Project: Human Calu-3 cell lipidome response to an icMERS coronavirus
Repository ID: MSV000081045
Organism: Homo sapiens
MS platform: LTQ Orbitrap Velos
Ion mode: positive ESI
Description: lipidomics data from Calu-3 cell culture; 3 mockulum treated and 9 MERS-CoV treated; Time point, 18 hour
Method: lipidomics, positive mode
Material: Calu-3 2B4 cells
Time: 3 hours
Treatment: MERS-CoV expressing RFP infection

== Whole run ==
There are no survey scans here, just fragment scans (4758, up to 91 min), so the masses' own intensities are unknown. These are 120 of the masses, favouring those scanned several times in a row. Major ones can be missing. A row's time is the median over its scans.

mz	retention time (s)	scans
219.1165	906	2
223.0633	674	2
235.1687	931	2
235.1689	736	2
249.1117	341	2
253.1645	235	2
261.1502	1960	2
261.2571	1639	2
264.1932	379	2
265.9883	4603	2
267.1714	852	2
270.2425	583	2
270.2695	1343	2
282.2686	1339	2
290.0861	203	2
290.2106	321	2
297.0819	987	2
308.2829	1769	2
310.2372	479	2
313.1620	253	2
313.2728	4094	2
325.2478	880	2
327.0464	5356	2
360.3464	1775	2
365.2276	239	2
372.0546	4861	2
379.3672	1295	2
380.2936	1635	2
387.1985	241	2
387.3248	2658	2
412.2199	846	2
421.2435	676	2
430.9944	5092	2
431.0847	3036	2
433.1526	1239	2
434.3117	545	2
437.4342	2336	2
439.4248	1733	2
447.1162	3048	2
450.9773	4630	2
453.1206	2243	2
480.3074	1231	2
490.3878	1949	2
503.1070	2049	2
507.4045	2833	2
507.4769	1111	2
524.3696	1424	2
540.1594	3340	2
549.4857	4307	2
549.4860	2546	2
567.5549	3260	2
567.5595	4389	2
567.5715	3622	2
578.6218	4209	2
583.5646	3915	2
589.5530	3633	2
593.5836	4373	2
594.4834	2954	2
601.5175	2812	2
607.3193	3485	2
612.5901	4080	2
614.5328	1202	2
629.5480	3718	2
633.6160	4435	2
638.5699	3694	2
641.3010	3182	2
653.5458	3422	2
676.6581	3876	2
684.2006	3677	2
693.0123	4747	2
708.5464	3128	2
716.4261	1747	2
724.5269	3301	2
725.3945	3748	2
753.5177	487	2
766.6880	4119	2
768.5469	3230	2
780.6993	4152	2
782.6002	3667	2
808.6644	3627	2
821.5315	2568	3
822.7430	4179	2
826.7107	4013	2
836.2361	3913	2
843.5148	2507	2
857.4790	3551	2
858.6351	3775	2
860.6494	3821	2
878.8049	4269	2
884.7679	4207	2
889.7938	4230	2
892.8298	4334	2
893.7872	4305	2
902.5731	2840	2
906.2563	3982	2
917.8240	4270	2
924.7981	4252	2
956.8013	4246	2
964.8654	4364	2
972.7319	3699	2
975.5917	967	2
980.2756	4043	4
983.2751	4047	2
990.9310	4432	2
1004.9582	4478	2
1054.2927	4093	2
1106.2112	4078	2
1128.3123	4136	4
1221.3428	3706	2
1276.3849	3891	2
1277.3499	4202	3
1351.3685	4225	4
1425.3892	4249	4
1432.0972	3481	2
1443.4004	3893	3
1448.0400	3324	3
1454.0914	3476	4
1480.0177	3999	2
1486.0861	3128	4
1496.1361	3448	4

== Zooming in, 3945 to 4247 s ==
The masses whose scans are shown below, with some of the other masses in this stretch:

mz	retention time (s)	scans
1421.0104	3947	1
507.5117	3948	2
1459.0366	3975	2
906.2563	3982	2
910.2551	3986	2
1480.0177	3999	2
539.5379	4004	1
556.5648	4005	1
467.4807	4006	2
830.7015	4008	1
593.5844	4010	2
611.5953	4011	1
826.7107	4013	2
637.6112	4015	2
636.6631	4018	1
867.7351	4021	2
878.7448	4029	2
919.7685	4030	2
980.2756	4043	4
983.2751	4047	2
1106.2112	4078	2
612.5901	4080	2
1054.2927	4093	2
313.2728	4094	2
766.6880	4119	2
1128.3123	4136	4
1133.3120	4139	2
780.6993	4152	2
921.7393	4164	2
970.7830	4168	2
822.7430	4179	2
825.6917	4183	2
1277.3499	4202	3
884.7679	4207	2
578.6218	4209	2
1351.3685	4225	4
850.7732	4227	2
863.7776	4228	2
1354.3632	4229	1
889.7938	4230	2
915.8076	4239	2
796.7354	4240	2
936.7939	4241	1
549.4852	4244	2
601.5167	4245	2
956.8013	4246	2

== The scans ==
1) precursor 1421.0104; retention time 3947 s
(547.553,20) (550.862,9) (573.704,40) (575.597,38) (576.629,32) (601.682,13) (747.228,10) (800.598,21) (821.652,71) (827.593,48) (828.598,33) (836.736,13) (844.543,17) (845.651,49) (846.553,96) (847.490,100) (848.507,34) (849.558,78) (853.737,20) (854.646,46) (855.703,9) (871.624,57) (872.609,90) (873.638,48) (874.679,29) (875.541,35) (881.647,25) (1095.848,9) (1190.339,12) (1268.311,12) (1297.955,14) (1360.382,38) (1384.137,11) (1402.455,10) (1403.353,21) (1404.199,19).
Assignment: Tentative composition C77H146NO17P2+. What was isolated is the M+2 isotope of that ion.

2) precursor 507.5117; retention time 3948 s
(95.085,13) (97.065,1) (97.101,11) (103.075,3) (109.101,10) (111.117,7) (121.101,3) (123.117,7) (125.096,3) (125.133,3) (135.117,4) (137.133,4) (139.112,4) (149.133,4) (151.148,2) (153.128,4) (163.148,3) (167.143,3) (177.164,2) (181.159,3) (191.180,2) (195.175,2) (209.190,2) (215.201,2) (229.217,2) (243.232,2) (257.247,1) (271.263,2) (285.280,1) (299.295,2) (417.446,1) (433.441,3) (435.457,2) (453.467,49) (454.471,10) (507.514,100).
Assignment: Tentative composition C34H67O2+.
Peak assignments:
507.514: C34H67O2+ (precursor)
453.467: C30H61O2+
433.441: C30H57O+
181.159: C12H21O+
177.164: C13H21+
167.143: C11H19O+
163.148: C12H19+
153.128: C10H17O+
149.133: C11H17+
139.112: C9H15O+
137.133: C10H17+
135.117: C10H15+
125.133: C9H17+
125.096: C8H13O+
123.117: C9H15+
121.101: C9H13+
111.117: C8H15+
109.101: C8H13+
103.075: C5H11O2+
97.101: C7H13+
95.085: C7H11+

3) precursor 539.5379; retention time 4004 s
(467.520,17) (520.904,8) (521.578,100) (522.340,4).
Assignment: Reads as inorganic or metal-containing ion.

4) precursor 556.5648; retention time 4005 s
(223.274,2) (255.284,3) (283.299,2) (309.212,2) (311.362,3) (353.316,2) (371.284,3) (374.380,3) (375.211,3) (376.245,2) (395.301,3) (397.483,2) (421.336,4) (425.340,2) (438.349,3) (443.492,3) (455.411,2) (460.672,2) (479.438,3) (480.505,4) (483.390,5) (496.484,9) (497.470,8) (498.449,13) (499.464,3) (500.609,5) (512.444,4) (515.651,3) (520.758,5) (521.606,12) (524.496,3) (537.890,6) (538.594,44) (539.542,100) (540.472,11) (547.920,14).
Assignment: Tentative composition C35H74NO3+.
Peak assignments:
539.542: C35H71O3+

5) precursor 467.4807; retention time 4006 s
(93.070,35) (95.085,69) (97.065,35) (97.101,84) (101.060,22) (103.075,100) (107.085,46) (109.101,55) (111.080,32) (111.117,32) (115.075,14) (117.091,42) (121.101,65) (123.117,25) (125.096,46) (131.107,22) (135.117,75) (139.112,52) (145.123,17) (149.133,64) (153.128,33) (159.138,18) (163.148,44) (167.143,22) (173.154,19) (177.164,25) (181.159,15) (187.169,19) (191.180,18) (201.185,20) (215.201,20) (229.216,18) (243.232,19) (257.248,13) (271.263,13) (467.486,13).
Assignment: Tentative composition C31H63O2+. Likely class: Fatty Acyls.
Peak assignments:
467.486: C31H63O2+ (precursor)
271.263: C17H35O2+
257.248: C16H33O2+
243.232: C15H31O2+
229.216: C14H29O2+
215.201: C13H27O2+
201.185: C12H25O2+
191.180: C14H23+
187.169: C11H23O2+
181.159: C12H21O+
177.164: C13H21+
173.154: C10H21O2+
167.143: C11H19O+
163.148: C12H19+
159.138: C9H19O2+
153.128: C10H17O+
149.133: C11H17+
145.123: C8H17O2+
139.112: C9H15O+
135.117: C10H15+
131.107: C7H15O2+
125.096: C8H13O+
123.117: C9H15+
121.101: C9H13+
117.091: C6H13O2+
115.075: C6H11O2+
111.117: C8H15+
111.080: C7H11O+
109.101: C8H13+
107.085: C8H11+
103.075: C5H11O2+
101.060: C5H9O2+
97.101: C7H13+
97.065: C6H9O+
95.085: C7H11+
93.070: C7H9+

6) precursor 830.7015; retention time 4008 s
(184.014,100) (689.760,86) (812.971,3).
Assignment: Tentative composition C48H97NO7P+. A better scan would help confirm this.

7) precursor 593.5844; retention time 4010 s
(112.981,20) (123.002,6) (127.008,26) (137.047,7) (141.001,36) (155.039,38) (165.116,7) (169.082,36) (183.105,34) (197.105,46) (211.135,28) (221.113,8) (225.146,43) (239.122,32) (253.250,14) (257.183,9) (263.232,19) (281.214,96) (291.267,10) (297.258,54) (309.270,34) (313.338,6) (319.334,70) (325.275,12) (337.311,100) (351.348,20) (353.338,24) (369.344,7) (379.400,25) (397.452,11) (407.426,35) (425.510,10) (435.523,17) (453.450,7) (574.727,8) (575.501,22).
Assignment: Tentative composition C39H77O3+. A better scan would help confirm this. Some main peaks are unassigned, so the spectrum may be mixed.

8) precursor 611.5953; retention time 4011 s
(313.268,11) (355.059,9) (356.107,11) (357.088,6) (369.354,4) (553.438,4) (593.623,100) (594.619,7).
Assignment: Ion formula C39H79O4+; adduct and structure open. A better scan would help confirm this. Some main peaks are unassigned, so the spectrum may be mixed.

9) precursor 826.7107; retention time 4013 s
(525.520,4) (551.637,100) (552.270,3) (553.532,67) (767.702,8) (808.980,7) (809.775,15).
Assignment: Ion formula C49H96NO8+; adduct and structure open. A better scan would help confirm this.

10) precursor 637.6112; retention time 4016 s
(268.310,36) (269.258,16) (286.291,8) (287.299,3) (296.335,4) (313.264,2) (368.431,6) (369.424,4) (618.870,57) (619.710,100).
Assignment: Reads as inorganic or metal-containing ion. A better scan would help confirm this.

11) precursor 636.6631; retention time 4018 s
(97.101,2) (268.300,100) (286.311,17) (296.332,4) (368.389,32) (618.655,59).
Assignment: [M+H]+ of C42H85NO2; a weak lead is N-[(2S,3R)-3-hydroxyoctadecan-2-yl]tetracosanamide, CCCCCCCCCCCCCCCCCCCCCCCC(=O)NC(C)C(O)CCCCCCCCCCCCCCC or something close to it.
Peak assignments:
618.655: C42H84NO+
368.389: C24H50NO+
296.332: C20H42N+
286.311: C18H40NO+
268.300: C18H38N+

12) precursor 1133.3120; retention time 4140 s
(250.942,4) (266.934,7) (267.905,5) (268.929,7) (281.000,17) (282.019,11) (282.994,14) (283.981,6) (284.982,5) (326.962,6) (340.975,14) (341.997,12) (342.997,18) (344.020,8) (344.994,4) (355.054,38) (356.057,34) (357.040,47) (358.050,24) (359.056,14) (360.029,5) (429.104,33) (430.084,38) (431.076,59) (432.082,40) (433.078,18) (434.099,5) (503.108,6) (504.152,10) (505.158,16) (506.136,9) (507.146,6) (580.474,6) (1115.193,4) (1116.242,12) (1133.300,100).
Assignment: Reads as siloxane background ion. A better scan would help confirm this.

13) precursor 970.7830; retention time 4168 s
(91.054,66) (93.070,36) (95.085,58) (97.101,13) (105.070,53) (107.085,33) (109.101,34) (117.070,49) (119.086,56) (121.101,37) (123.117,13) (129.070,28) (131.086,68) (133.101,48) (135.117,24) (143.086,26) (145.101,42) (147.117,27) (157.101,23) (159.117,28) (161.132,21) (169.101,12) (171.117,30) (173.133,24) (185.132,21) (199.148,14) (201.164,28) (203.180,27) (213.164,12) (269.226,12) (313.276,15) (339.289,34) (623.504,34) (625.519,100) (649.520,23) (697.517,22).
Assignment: Lipid: TG 60:11 (C63H100O6, [M+NH4]+).
Peak assignments:
697.517: C47H69O4+
649.520: C43H69O4+
625.519: C41H69O4+
623.504: C41H67O4+
339.289: C21H39O3+
313.276: C22H35N+•
269.226: C20H29+
213.164: C16H21+
203.180: C15H23+
201.164: C15H21+
199.148: C15H19+
185.132: C14H17+
173.133: C13H17+
171.117: C13H15+
169.101: C13H13+
161.132: C12H17+
159.117: C12H15+
157.101: C12H13+
147.117: C11H15+
145.101: C11H13+
143.086: C11H11+
135.117: C10H15+
133.101: C10H13+
131.086: C10H11+
129.070: C10H9+
123.117: C9H15+
121.101: C9H13+
119.086: C9H11+
117.070: C9H9+
109.101: C8H13+
107.085: C8H11+
105.070: C8H9+
97.101: C7H13+
95.085: C7H11+
93.070: C7H9+
91.054: C7H7+

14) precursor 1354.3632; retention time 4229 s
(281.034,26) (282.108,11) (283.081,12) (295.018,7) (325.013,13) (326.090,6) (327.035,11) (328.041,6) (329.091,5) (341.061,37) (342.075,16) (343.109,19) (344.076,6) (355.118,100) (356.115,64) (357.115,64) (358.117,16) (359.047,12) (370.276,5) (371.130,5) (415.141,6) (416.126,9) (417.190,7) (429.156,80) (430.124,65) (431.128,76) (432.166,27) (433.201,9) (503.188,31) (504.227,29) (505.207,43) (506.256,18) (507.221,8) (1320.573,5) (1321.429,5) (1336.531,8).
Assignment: Reads as siloxane background ion. A better scan would help confirm this.

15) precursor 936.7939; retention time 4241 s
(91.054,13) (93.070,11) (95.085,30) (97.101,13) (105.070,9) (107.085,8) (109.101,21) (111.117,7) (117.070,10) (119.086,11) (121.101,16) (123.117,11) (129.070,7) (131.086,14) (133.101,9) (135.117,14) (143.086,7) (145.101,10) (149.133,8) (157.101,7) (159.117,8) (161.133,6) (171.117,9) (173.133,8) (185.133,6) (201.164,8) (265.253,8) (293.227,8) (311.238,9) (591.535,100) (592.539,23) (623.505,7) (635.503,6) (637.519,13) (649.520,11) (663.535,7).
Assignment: Likely formula C60H102O6 ([M+NH4]+, ion C60H106NO6+). Likely class: Glycerolipids.
Peak assignments:
663.535: C44H71O4+
649.520: C43H69O4+
637.519: C42H69O4+
635.503: C42H67O4+
623.505: C41H67O4+
591.535: C38H71O4+
311.238: C22H31O+
293.227: C22H29+
265.253: C18H33O+
201.164: C15H21+
185.133: C14H17+
173.133: C13H17+
171.117: C13H15+
161.133: C12H17+
159.117: C12H15+
157.101: C12H13+
149.133: C11H17+
145.101: C11H13+
143.086: C11H11+
135.117: C10H15+
133.101: C10H13+
131.086: C10H11+
129.070: C10H9+
123.117: C9H15+
121.101: C9H13+
119.086: C9H11+
117.070: C9H9+
111.117: C8H15+
109.101: C8H13+
107.085: C8H11+
105.070: C8H9+
97.101: C7H13+
95.085: C7H11+
93.070: C7H9+
91.054: C7H7+

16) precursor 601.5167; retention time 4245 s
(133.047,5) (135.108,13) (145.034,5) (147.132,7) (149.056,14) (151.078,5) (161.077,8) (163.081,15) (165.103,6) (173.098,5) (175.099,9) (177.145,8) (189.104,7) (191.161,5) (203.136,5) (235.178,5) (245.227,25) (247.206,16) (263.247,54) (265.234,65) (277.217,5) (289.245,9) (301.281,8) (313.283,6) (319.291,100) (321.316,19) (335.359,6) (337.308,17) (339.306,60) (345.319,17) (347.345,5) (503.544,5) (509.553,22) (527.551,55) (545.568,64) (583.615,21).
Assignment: Tentative composition C39H69O4+. Some main peaks are unassigned, so the spectrum may be mixed.

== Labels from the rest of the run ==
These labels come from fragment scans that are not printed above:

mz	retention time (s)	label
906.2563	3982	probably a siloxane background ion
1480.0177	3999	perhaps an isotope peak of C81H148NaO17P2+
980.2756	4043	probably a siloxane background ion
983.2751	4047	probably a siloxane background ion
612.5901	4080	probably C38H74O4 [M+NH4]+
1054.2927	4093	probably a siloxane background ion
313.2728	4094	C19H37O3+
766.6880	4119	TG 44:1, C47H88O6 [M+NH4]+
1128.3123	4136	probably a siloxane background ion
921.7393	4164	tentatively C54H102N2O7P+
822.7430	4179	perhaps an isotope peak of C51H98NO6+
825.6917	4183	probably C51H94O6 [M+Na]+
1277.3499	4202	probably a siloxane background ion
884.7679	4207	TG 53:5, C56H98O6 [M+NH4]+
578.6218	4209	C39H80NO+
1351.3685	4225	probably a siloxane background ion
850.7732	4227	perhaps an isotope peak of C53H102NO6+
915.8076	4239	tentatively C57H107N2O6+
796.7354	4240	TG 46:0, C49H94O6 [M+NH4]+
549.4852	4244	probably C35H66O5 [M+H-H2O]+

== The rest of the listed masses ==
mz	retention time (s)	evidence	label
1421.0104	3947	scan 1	perhaps an isotope peak of C77H146NO17P2+
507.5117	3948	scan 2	tentatively C34H67O2+
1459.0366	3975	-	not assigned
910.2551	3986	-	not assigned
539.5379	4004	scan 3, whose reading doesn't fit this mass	not assigned
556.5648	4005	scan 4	tentatively C35H74NO3+
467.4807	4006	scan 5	tentatively C31H63O2+
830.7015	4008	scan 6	tentatively C48H97NO7P+
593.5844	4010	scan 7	tentatively C39H77O3+ (the spectrum may be mixed)
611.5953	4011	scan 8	probably C39H79O4+ (the spectrum may be mixed)
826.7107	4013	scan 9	probably C49H96NO8+
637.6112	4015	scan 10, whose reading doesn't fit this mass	not assigned
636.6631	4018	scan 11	tentatively N-[(2S,3R)-3-hydroxyoctadecan-2-yl]tetracosanamide or an isomer, C42H85NO2 [M+H]+
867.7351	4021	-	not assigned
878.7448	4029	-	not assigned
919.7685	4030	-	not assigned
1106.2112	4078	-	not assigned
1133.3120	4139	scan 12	probably a siloxane background ion
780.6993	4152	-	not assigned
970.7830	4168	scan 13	TG 60:11, C63H100O6 [M+NH4]+
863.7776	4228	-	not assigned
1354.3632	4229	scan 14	probably a siloxane background ion
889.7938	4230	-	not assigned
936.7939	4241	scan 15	probably C60H102O6 [M+NH4]+
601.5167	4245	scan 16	tentatively C39H69O4+ (the spectrum may be mixed)
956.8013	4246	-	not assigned